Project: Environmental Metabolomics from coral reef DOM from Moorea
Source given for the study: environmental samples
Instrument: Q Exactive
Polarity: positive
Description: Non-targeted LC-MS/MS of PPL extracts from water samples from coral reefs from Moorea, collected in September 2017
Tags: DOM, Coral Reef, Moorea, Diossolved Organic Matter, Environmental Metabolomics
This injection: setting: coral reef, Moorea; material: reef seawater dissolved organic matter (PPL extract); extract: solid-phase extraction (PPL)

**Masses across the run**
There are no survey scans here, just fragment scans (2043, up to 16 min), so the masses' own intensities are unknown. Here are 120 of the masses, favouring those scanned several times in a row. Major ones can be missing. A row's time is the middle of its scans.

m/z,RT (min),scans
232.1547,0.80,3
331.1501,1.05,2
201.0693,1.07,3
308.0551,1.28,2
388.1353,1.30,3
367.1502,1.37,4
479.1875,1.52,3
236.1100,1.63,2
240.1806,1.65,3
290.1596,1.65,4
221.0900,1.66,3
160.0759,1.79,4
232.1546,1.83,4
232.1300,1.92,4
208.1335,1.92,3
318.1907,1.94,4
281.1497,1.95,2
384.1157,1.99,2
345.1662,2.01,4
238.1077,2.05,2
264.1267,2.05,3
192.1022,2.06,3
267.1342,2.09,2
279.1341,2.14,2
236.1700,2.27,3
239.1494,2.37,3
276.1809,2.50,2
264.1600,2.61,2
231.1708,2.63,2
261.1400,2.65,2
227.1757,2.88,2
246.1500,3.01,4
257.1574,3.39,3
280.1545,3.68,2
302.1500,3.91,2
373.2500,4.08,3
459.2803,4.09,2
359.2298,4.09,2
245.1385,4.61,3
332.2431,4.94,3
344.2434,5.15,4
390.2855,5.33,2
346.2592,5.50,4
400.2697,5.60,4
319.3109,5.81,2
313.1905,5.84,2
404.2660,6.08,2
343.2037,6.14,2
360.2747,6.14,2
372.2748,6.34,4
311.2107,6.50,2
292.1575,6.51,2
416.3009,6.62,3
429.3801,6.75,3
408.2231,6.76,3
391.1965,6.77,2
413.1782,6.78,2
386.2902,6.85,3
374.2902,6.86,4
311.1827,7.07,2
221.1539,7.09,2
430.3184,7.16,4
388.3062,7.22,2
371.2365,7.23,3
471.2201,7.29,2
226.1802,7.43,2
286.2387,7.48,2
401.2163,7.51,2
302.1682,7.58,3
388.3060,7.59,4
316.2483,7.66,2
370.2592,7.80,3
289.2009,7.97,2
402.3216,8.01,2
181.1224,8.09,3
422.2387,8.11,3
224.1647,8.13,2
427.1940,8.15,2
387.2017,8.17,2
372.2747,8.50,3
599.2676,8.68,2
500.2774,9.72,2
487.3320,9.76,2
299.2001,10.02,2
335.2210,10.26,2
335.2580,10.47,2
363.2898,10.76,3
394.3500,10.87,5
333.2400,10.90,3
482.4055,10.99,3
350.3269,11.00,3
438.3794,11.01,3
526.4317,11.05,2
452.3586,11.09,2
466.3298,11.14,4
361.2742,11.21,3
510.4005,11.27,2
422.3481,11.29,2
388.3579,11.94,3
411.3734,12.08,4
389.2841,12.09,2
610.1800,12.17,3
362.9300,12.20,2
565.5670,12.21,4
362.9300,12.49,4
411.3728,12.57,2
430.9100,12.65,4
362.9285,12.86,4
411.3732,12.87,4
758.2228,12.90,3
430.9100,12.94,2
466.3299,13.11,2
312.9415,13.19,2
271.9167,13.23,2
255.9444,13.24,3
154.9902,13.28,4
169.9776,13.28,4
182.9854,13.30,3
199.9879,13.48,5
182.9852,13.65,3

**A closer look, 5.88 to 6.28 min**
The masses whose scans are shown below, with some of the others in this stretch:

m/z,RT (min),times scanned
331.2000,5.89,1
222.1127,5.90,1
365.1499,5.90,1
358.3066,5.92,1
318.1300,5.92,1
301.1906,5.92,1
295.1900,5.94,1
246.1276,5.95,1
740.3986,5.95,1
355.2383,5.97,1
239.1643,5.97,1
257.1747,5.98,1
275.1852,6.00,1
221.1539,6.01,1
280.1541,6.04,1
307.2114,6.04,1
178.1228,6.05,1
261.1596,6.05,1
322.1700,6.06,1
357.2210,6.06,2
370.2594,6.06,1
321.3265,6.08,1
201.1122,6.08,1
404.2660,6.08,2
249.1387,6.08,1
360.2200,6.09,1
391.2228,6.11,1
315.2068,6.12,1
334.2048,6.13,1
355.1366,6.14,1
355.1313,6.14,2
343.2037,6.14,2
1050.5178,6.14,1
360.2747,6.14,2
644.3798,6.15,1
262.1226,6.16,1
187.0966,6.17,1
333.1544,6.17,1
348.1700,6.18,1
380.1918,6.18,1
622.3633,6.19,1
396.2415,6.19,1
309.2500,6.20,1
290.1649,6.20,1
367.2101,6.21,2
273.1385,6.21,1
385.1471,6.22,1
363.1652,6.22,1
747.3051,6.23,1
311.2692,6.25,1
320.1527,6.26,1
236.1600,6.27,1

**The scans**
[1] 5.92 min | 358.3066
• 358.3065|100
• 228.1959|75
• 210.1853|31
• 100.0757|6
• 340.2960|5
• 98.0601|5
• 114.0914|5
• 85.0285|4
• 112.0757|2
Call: Ion formula probably C19H40N3O3+. Estimated probability 0.52.
Annotated peaks: 85.0285: C4H5O2+ | 98.0601: C5H8NO+ | 100.0757: C5H10NO+ | 114.0914: C6H12NO+ | 210.1853: C13H24NO+ | 228.1959: C13H26NO2+ | 340.2960: C19H38N3O2+ (H2O lost) | 358.3065: C19H40N3O3+ (precursor)

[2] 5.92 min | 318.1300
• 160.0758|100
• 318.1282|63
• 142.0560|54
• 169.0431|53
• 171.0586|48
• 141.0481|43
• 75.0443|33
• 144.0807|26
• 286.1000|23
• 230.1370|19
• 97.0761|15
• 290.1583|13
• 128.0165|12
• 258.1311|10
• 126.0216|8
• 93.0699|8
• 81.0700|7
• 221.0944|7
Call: Small ions: 144.0807 C10H10N+, 97.0761 C5H9N2+, 93.0699 C7H9+, 81.0700 C6H9+, 75.0443 C3H7O2+. Formula candidates: C13H24N3O2S2+ 0.09. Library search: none.

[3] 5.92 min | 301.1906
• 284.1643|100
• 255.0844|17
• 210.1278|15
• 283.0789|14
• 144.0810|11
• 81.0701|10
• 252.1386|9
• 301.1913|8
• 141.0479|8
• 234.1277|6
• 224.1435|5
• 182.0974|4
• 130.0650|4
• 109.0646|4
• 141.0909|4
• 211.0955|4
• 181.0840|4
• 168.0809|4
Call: Ion formula probably C18H25N2O2+. Estimated probability 0.60.
Annotated peaks: 81.0701: C6H9+ | 109.0646: C7H9O+ | 130.0650: C9H8N+ | 141.0909: C8H13O2+ | 144.0810: C10H10N+ | 182.0974: C13H12N+ | 210.1278: C15H16N+ (C3H9NO2 lost) | 224.1435: C16H18N+ (C2H7NO2 lost) | 234.1277: C17H16N+ | 252.1386: C17H18NO+ | 284.1643: C18H22NO2+ (NH3 lost) | 301.1913: C18H25N2O2+ (precursor)

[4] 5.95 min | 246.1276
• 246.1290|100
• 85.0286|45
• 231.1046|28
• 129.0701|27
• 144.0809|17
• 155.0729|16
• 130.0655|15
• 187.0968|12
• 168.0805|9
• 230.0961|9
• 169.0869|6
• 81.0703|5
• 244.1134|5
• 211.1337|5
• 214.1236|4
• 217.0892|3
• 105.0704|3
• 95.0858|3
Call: Ion formula probably C18H16N+. Estimated probability 0.57.
Annotated peaks: 81.0703: C6H9+ | 105.0704: C8H9+ | 129.0701: C10H9+ | 130.0655: C9H8N+ | 144.0809: C10H10N+ | 155.0729: C11H9N+• | 168.0805: C12H10N+ (C6H6 lost) | 230.0961: C17H12N+ (CH4 lost) | 231.1046: C17H13N+• | 246.1290: C18H16N+ (precursor)

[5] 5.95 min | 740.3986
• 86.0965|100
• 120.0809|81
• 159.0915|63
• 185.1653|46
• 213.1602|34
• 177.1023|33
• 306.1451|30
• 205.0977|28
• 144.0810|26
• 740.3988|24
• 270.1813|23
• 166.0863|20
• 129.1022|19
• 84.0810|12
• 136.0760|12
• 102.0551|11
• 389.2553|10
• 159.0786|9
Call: Likely formula C37H53N7O9 ([M+H]+, ion C37H54N7O9+). Estimated probability 0.97. Class: Polypeptides.
Annotated peaks: 84.0810: C5H10N+ | 86.0965: C5H12N+ | 102.0551: C4H8NO2+ | 120.0809: C8H10N+ | 129.1022: C6H13N2O+ | 136.0760: C8H10NO+ | 144.0810: C10H10N+ | 159.0915: C10H11N2+ | 166.0863: C9H12NO2+ | 177.1023: C10H13N2O+ | 185.1653: C10H21N2O+ | 205.0977: C11H13N2O2+ | 213.1602: C11H21N2O2+ | 270.1813: C13H24N3O3+ | 740.3988: C37H54N7O9+ (precursor)

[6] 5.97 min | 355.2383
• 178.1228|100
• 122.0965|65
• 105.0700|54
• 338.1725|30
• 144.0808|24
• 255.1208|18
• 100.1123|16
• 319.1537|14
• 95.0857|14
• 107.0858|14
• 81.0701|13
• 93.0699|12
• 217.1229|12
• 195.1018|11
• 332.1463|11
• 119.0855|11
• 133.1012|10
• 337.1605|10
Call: Possibly a dimer of the ion at 178.1228. Formula candidates: C22H31N2O2+ 0.76. If right, neutral C22H30N2O2, [M+H]+. Assuming C22H31N2O2+: assigned ions: 217.1229 C14H17O2+, 178.1228 C11H16NO+, 144.0808 C10H10N+, 133.1012 C10H13+, 122.0965 C8H12N+, 119.0855 C9H11+, 107.0858 C8H11+, 105.0700 C8H9+, 100.1123 C6H14N+, 95.0857 C7H11+, 93.0699 C7H9+, 81.0701 C6H9+. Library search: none.

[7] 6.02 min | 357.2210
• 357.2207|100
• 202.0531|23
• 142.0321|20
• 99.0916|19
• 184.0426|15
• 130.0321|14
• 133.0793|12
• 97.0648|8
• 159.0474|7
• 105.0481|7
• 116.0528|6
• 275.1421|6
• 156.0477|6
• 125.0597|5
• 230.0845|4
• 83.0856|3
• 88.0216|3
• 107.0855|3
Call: Ion formula probably C18H33N2O3S+. Estimated probability 0.81.
Annotated peaks: 83.0856: C6H11+ | 88.0216: C3H6NS+ | 97.0648: C6H9O+ | 99.0916: C5H11N2+ | 105.0481: C3H9N2S+ | 107.0855: C8H11+ | 116.0528: C5H10NS+ | 125.0597: C7H9O2+ | 130.0321: C5H8NOS+ | 133.0793: C5H13N2S+ | 142.0321: C6H8NOS+ | 156.0477: C7H10NOS+ | 159.0474: C7H11O2S+ | 184.0426: C8H10NO2S+ | 202.0531: C8H12NO3S+ | 230.0845: C10H16NO3S+ | 275.1421: C12H23N2O3S+ (C6H10 lost) | 357.2207: C18H33N2O3S+ (precursor)

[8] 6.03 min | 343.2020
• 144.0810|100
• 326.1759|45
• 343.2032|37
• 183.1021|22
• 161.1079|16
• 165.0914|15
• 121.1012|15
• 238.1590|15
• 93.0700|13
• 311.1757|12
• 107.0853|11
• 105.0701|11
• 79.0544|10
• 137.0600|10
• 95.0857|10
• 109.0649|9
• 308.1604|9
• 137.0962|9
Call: Likely formula C20H26N2O3 ([M+H]+, ion C20H27N2O3+). Estimated probability 0.89.
Annotated peaks: 79.0544: C6H7+ | 93.0700: C7H9+ | 95.0857: C7H11+ | 105.0701: C8H9+ | 107.0853: C8H11+ | 109.0649: C7H9O+ | 121.1012: C9H13+ | 137.0600: C8H9O2+ | 137.0962: C9H13O+ | 144.0810: C10H10N+ | 161.1079: C10H13N2+ | 165.0914: C10H13O2+ | 183.1021: C10H15O3+ | 238.1590: C17H20N+ | 311.1757: C19H23N2O2+ (CH4O lost) | 326.1759: C20H24NO3+ (NH3 lost) | 343.2032: C20H27N2O3+ (precursor)

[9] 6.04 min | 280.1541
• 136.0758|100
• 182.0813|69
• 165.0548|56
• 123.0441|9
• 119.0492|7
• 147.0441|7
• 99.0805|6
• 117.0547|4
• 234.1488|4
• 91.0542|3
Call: [M+H]+ of C15H21NO4; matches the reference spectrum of CCCCCC(=O)NC(Cc1ccc(O)cc1)C(=O)O.
Annotated peaks: 91.0542: C7H7+ benzyl/tropylium | 99.0805: C6H11O+ | 119.0492: C8H7O+ | 123.0441: C7H7O2+ | 136.0758: C8H10NO+ tyrosine immonium | 147.0441: C9H7O2+ | 165.0548: C9H9O3+ (*C(Cc1ccc(O)cc1)C(=O)O) | 182.0813: C9H12NO3+ (C6H10O lost) | 234.1488: C14H20NO2+ (CH2O2 lost)

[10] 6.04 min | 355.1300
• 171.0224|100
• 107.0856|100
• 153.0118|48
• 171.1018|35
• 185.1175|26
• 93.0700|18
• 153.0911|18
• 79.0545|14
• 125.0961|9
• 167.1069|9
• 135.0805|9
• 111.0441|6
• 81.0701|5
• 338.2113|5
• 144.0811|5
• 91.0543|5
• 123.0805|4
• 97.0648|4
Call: Small ions: 171.1018 C9H15O3+, 135.0805 C9H11O+, 125.0961 C8H13O+, 111.0441 C6H7O2+, 107.0856 C8H11+, 93.0700 C7H9+, 81.0701 C6H9+, 79.0545 C6H7+. Formula: undetermined. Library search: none.

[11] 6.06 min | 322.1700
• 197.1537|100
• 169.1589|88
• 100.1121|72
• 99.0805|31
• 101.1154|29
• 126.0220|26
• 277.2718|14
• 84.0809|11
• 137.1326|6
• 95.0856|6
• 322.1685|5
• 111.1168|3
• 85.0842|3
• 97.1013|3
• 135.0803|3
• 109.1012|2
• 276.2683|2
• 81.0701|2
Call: Likely formula C14H27NO5S ([M+H]+, ion C14H28NO5S+). Estimated probability 0.95. Class: Fatty Acyls.
Annotated peaks: 84.0809: C5H10N+ | 95.0856: C7H11+ | 99.0805: C6H11O+ | 100.1121: C6H14N+ | 126.0220: C2H8NO3S+ | 137.1326: C10H17+ | 169.1589: C11H21O+ | 197.1537: C12H21O2+ | 322.1685: C14H28NO5S+ (precursor)
Chance of each structure for C14H27NO5S [M+H]+: CCCCCC(=O)CCCCCC(=O)NCCS(=O)(=O)O (in silico): 0.06 | CCCCCCCC(=O)CCCC(=O)NCCS(=O)(=O)O (in silico): 0.06 | CCCCCCCCC(=O)CCC(=O)NCCS(=O)(=O)O (in silico): 0.04 | not listed: 0.84

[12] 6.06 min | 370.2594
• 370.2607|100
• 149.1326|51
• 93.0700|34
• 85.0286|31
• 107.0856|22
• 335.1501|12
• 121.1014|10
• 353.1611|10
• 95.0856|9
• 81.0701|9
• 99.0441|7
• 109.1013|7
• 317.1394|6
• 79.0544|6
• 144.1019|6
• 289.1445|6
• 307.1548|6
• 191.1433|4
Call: Lipid: CAR 13:2;O (C20H35NO5, [M+H]+).
Annotated peaks: 79.0544: C6H7+ | 81.0701: C6H9+ | 85.0286: C4H5O2+ | 93.0700: C7H9+ | 95.0856: C7H11+ | 99.0441: C5H7O2+ | 107.0856: C8H11+ | 109.1013: C8H13+ | 121.1014: C9H13+ | 144.1019: C7H14NO2+ | 149.1326: C11H17+ | 191.1433: C13H19O+ | 370.2607: C20H36NO5+ (precursor)

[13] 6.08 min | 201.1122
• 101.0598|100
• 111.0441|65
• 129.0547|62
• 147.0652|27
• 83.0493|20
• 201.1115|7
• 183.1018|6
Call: The ion is C10H17O4+. Estimated probability 1.00.
Annotated peaks: 83.0493: C5H7O+ | 101.0598: C5H9O2+ | 111.0441: C6H7O2+ (C4H10O2 lost) | 129.0547: C6H9O3+ (C4H8O lost) | 147.0652: C6H11O4+ (C4H6 lost) | 183.1018: C10H15O3+ (H2O lost) | 201.1115: C10H17O4+ (precursor)

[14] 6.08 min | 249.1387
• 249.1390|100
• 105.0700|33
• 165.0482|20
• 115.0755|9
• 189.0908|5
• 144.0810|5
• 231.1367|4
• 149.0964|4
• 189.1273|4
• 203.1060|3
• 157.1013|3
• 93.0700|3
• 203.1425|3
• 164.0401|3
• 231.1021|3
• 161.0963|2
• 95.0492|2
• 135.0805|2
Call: Small ions: 157.1013 C12H13+, 144.0810 C10H10N+, 105.0700 C8H9+, 93.0700 C7H9+. Formula: undetermined. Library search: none.

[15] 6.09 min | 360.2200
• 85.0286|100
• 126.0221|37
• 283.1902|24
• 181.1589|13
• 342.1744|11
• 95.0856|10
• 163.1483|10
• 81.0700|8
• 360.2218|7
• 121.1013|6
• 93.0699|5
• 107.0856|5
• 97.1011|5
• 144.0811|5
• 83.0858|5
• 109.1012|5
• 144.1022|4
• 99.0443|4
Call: A weak lead: FA 16:2 amide of taurine, C18H33NO4S, [M+H]+. Estimated probability 0.58.
Annotated peaks: 81.0700: C6H9+ | 83.0858: C6H11+ | 85.0286: C4H5O2+ | 93.0699: C7H9+ | 95.0856: C7H11+ | 97.1011: C7H13+ | 99.0443: C5H7O2+ | 107.0856: C8H11+ | 109.1012: C8H13+ | 121.1013: C9H13+ | 126.0221: C2H8NO3S+ | 144.0811: C10H10N+ | 144.1022: C7H14NO2+ | 163.1483: C12H19+ | 181.1589: C12H21O+ | 283.1902: C16H27O4+ (C2H7NS lost) | 360.2218: C18H34NO4S+ (precursor)

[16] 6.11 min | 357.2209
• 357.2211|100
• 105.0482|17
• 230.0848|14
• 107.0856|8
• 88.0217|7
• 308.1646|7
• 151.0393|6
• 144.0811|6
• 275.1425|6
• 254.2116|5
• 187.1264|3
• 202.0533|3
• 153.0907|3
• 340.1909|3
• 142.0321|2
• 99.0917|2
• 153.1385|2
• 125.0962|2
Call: Likely formula C18H32N2O3S ([M+H]+, ion C18H33N2O3S+). Estimated probability 0.74.
Annotated peaks: 88.0217: C3H6NS+ | 99.0917: C5H11N2+ | 105.0482: C3H9N2S+ | 107.0856: C8H11+ | 125.0962: C8H13O+ | 142.0321: C6H8NOS+ | 144.0811: C10H10N+ | 151.0393: C8H7O3+ | 153.0907: C9H13O2+ | 153.1385: C9H17N2+ | 187.1264: C9H19N2S+ | 202.0533: C8H12NO3S+ | 230.0848: C10H16NO3S+ | 254.2116: C15H28NO2+ | 275.1425: C12H23N2O3S+ (C6H10 lost) | 357.2211: C18H33N2O3S+ (precursor)

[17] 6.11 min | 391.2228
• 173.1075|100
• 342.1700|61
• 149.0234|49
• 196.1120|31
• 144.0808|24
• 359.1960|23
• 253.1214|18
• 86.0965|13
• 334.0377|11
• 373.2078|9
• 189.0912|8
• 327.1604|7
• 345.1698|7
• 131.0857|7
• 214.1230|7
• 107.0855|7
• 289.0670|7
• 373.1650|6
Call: Mass differences fit CH4O to 359.1960. Small ions: 173.1075 C11H13N2+, 144.0808 C10H10N+, 131.0857 C10H11+, 107.0855 C8H11+, 86.0965 C5H12N+. Formula candidates: C21H31N2O5+ 0.43. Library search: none.

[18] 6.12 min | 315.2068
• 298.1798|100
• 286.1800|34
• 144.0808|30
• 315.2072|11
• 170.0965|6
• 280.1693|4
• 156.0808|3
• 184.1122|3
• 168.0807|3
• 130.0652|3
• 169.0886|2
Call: Likely formula C19H26N2O2 ([M+H]+, ion C19H27N2O2+). Estimated probability 0.82.
Annotated peaks: 144.0808: C10H10N+ | 170.0965: C12H12N+ | 280.1693: C19H22NO+ (H2O + NH3 lost) | 286.1800: C18H24NO2+ (CH3N lost) | 298.1798: C19H24NO2+ (NH3 lost) | 315.2072: C19H27N2O2+ (precursor)
Chance of each structure for C19H26N2O2 [M+H]+: O=C(O)CCCCCCCC1NCCc2c1[nH]c1ccccc21 (in silico): 0.17 | not listed: 0.83

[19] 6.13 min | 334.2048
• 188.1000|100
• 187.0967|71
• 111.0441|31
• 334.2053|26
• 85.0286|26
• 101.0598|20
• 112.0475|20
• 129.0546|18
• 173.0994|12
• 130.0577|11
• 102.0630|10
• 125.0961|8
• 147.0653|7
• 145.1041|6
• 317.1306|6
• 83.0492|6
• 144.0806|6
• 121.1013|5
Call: Small ions: 144.0806 C10H10N+, 129.0546 C6H9O3+, 125.0961 C8H13O+, 121.1013 C9H13+, 111.0441 C6H7O2+, 101.0598 C5H9O2+, 85.0286 C4H5O2+, 83.0492 C5H7O+. Formula: undetermined. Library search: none.

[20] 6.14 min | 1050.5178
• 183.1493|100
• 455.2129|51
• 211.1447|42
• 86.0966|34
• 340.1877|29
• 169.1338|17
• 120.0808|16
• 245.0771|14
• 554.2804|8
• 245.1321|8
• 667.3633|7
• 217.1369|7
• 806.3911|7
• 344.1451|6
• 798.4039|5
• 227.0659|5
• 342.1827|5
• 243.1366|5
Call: Small ions: 169.1338 C9H17N2O+, 120.0808 C8H10N+, 86.0966 C5H12N+. Formula: undetermined. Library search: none.

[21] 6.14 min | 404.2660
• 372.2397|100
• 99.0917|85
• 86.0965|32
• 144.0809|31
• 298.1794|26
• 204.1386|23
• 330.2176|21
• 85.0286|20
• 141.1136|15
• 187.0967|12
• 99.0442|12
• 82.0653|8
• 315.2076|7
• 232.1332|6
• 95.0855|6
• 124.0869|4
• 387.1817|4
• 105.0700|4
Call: Likely formula C21H33N5O3 ([M+H]+, ion C21H34N5O3+). Estimated probability 0.76.
Annotated peaks: 82.0653: C5H8N+ | 85.0286: C4H5O2+ | 86.0965: C5H12N+ | 95.0855: C7H11+ | 99.0442: C5H7O2+ | 99.0917: C5H11N2+ | 105.0700: C8H9+ | 124.0869: C6H10N3+ | 141.1136: C6H13N4+ | 144.0809: C10H10N+ | 204.1386: C13H18NO+ | 232.1332: C14H18NO2+ | 298.1794: C19H24NO2+ | 315.2076: C19H27N2O2+ (C2H7N3O lost) | 330.2176: C19H28N3O2+ (C2H6N2O lost) | 372.2397: C20H30N5O2+ (CH4O lost)

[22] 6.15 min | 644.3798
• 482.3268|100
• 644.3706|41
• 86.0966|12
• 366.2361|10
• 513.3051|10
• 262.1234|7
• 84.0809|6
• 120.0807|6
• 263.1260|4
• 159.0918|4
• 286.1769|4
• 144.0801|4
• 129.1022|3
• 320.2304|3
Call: Mass differences fit C6H10O5 to 482.3268. Small ions: 120.0807 C8H10N+, 86.0966 C5H12N+, 84.0809 C5H10N+. Formula: undetermined. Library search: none.

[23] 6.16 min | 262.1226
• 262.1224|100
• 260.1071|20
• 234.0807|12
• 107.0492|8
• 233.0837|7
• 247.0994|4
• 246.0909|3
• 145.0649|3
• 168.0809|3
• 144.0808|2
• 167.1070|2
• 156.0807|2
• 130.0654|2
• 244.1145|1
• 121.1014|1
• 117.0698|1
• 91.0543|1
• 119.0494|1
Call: Likely formula C18H15NO ([M+H]+, ion C18H16NO+).

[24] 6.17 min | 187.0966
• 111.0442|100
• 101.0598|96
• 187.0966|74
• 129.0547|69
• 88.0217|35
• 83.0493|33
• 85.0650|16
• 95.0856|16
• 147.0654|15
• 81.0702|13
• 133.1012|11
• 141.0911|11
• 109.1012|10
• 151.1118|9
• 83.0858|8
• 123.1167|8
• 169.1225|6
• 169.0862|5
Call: The ion is C9H15O4+. Estimated probability 0.99.
Annotated peaks: 81.0702: C6H9+ | 83.0493: C5H7O+ | 83.0858: C6H11+ | 85.0650: C5H9O+ | 95.0856: C7H11+ (C2H4O4 lost) | 101.0598: C5H9O2+ (C4H6O2 lost) | 109.1012: C8H13+ (CH2O4 lost) | 111.0442: C6H7O2+ (C3H8O2 lost) | 129.0547: C6H9O3+ (C3H6O lost) | 141.0911: C8H13O2+ (CH2O2 lost) | 147.0654: C6H11O4+ (C3H4 lost) | 169.0862: C9H13O3+ (H2O lost) | 187.0966: C9H15O4+ (precursor)

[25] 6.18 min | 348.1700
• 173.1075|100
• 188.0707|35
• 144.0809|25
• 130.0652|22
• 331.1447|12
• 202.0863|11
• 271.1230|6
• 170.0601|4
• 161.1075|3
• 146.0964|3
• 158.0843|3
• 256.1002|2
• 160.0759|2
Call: [M+H]+ of C21H21N3O2; a weak lead is O=C(O)C(Cc1c[nH]c2ccccc12)NCCc1c[nH]c2ccccc12 or something close to it. Estimated probability 0.58.
Annotated peaks: 130.0652: C9H8N+ | 144.0809: C10H10N+ | 170.0601: C11H8NO+ | 173.1075: C11H13N2+ | 188.0707: C11H10NO2+ | 202.0863: C12H12NO2+ | 271.1230: C19H15N2+ (C2H7NO2 lost) | 331.1447: C21H19N2O2+ (NH3 lost)
Chance of each structure for C21H21N3O2 [M+H]+: O=C(O)C(Cc1c[nH]c2ccccc12)NCCc1c[nH]c2ccccc12: 0.31 | not listed: 0.69

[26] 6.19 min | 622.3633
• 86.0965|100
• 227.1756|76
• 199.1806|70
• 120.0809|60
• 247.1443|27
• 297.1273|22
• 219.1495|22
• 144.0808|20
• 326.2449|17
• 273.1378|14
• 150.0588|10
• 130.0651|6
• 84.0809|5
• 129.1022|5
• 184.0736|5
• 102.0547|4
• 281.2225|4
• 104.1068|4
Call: Likely formula C31H51N5O6S ([M+H]+, ion C31H52N5O6S+). Estimated probability 1.00.
Annotated peaks: 84.0809: C5H10N+ | 86.0965: C5H12N+ | 102.0547: C4H8NO2+ | 120.0809: C8H10N+ | 129.1022: C6H13N2O+ | 130.0651: C9H8N+ | 144.0808: C10H10N+ | 150.0588: C5H12NO2S+ | 199.1806: C11H23N2O+ | 219.1495: C13H19N2O+ | 227.1756: C12H23N2O2+ | 247.1443: C14H19N2O2+ | 326.2449: C17H32N3O3+

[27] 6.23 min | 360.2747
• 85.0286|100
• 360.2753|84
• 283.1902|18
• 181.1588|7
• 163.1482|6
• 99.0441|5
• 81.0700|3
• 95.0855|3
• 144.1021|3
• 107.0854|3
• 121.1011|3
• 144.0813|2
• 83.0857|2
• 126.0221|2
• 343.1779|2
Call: Level 3: CAR 12:0;O | C19H37NO5 | [M+H]+. Only the carbons, unsaturation and extra oxygens of the chain are known.
Annotated peaks: 85.0286: C4H5O2+ | 99.0441: C5H7O2+ | 163.1482: C12H19+ | 181.1588: C12H21O+ | 283.1902: C16H27O4+ | 360.2753: C19H38NO5+ (precursor)

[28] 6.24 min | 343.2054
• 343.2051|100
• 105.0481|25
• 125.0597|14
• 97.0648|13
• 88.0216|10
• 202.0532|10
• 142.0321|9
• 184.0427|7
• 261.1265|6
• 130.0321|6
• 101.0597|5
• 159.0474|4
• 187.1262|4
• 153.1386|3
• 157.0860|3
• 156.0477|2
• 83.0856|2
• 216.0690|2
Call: Ion formula probably C17H31N2O3S+. Estimated probability 0.64.
Annotated peaks: 83.0856: C6H11+ | 88.0216: C3H6NS+ | 97.0648: C6H9O+ | 101.0597: C5H9O2+ | 105.0481: C3H9N2S+ | 125.0597: C7H9O2+ | 130.0321: C5H8NOS+ | 142.0321: C6H8NOS+ | 153.1386: C9H17N2+ | 156.0477: C7H10NOS+ | 157.0860: C8H13O3+ | 159.0474: C7H11O2S+ | 184.0427: C8H10NO2S+ | 187.1262: C9H19N2S+ | 202.0532: C8H12NO3S+ | 216.0690: C9H14NO3S+ | 261.1265: C11H21N2O3S+ (C6H10 lost) | 343.2051: C17H31N2O3S+ (precursor)

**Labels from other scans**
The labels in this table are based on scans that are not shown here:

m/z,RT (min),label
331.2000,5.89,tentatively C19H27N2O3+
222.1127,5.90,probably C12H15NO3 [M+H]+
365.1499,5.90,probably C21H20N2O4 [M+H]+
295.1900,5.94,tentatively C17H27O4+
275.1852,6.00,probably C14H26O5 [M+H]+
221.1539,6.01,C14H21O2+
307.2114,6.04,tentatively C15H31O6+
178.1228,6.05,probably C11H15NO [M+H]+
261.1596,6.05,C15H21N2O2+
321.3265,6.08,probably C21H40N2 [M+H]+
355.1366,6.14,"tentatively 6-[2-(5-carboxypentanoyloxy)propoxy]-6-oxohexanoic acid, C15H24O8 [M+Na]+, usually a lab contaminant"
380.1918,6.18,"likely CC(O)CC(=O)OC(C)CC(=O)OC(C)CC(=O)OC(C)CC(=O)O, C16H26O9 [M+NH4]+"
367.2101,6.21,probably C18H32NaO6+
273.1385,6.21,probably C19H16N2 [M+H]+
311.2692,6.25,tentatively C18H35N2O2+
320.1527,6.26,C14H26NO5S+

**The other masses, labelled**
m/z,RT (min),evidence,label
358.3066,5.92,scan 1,tentatively C19H40N3O3+
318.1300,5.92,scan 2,unknown
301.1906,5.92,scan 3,tentatively C18H25N2O2+
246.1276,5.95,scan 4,tentatively C18H16N+
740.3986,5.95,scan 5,probably C37H53N7O9 [M+H]+
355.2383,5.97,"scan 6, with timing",probably [2M+H]+ of the molecule that gives 178.1228 (C11H15NO)
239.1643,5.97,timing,probably [M+H-2H2O]+ of the molecule that gives 275.1852 (C14H26O5)
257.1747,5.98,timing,probably [M+H-H2O]+ of the molecule that gives 275.1852 (C14H26O5)
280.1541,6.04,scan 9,"putatively CCCCCC(=O)NC(Cc1ccc(O)cc1)C(=O)O, C15H21NO4 [M+H]+"
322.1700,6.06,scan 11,probably C14H27NO5S [M+H]+
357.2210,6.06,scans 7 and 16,probably C18H32N2O3S [M+H]+
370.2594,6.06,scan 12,"CAR 13:2;O, C20H35NO5 [M+H]+"
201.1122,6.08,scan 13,C10H17O4+
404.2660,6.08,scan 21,probably C21H33N5O3 [M+H]+
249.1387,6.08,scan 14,unknown
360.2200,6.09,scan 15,"tentatively FA 16:2 amide of taurine, C18H33NO4S [M+H]+"
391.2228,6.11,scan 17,unknown
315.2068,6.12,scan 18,probably C19H26N2O2 [M+H]+
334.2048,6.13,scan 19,unknown
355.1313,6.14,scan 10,unknown
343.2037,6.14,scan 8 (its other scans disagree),probably C20H26N2O3 [M+H]+
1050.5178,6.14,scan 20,unknown
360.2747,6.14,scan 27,"CAR 12:0;O, C19H37NO5 [M+H]+"
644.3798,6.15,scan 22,unknown
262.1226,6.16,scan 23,probably C18H15NO [M+H]+
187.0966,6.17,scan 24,C9H15O4+
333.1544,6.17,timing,"probably [M+H]+ of the molecule that gives 355.1366 (C15H24O8), usually a lab contaminant"
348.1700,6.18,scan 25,"tentatively O=C(O)C(Cc1c[nH]c2ccccc12)NCCc1c[nH]c2ccccc12 or an isomer, C21H21N3O2 [M+H]+"
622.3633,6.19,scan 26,probably C31H51N5O6S [M+H]+
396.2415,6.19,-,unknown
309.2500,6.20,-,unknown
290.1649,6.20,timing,probably [M+NH4]+ of the molecule that gives 273.1385 (C19H16N2)
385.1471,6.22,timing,probably [M+Na]+ of the molecule that gives 380.1918 (C16H26O9)
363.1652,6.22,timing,probably [M+H]+ of the molecule that gives 380.1918 (C16H26O9)
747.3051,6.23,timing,probably [2M+Na]+ of the molecule that gives 380.1918 (C16H26O9)
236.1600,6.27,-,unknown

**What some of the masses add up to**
- At 6.00 min, 3 masses probably come from one molecule, C14H26O5: 275.1852 [M+H]+, 257.1747 [M+H-H2O]+ and 239.1643 [M+H-2H2O]+.
- At 6.05 min, 2 masses probably come from one molecule, C11H15NO: 178.1228 [M+H]+ and 355.2383 [2M+H]+.
- At 6.14 min, 2 masses probably come from one molecule, tentatively 6-[2-(5-carboxypentanoyloxy)propoxy]-6-oxohexanoic acid (C15H24O8), usually a lab contaminant: 355.1366 [M+Na]+ and 333.1544 [M+H]+.
- At 6.18 min, 4 masses probably come from one molecule, likely CC(O)CC(=O)OC(C)CC(=O)OC(C)CC(=O)OC(C)CC(=O)O (C16H26O9): 380.1918 [M+NH4]+, 363.1652 [M+H]+, 385.1471 [M+Na]+ and 747.3051 [2M+Na]+.
- At 6.21 min, 2 masses probably come from one molecule, C19H16N2: 273.1385 [M+H]+ and 290.1649 [M+NH4]+.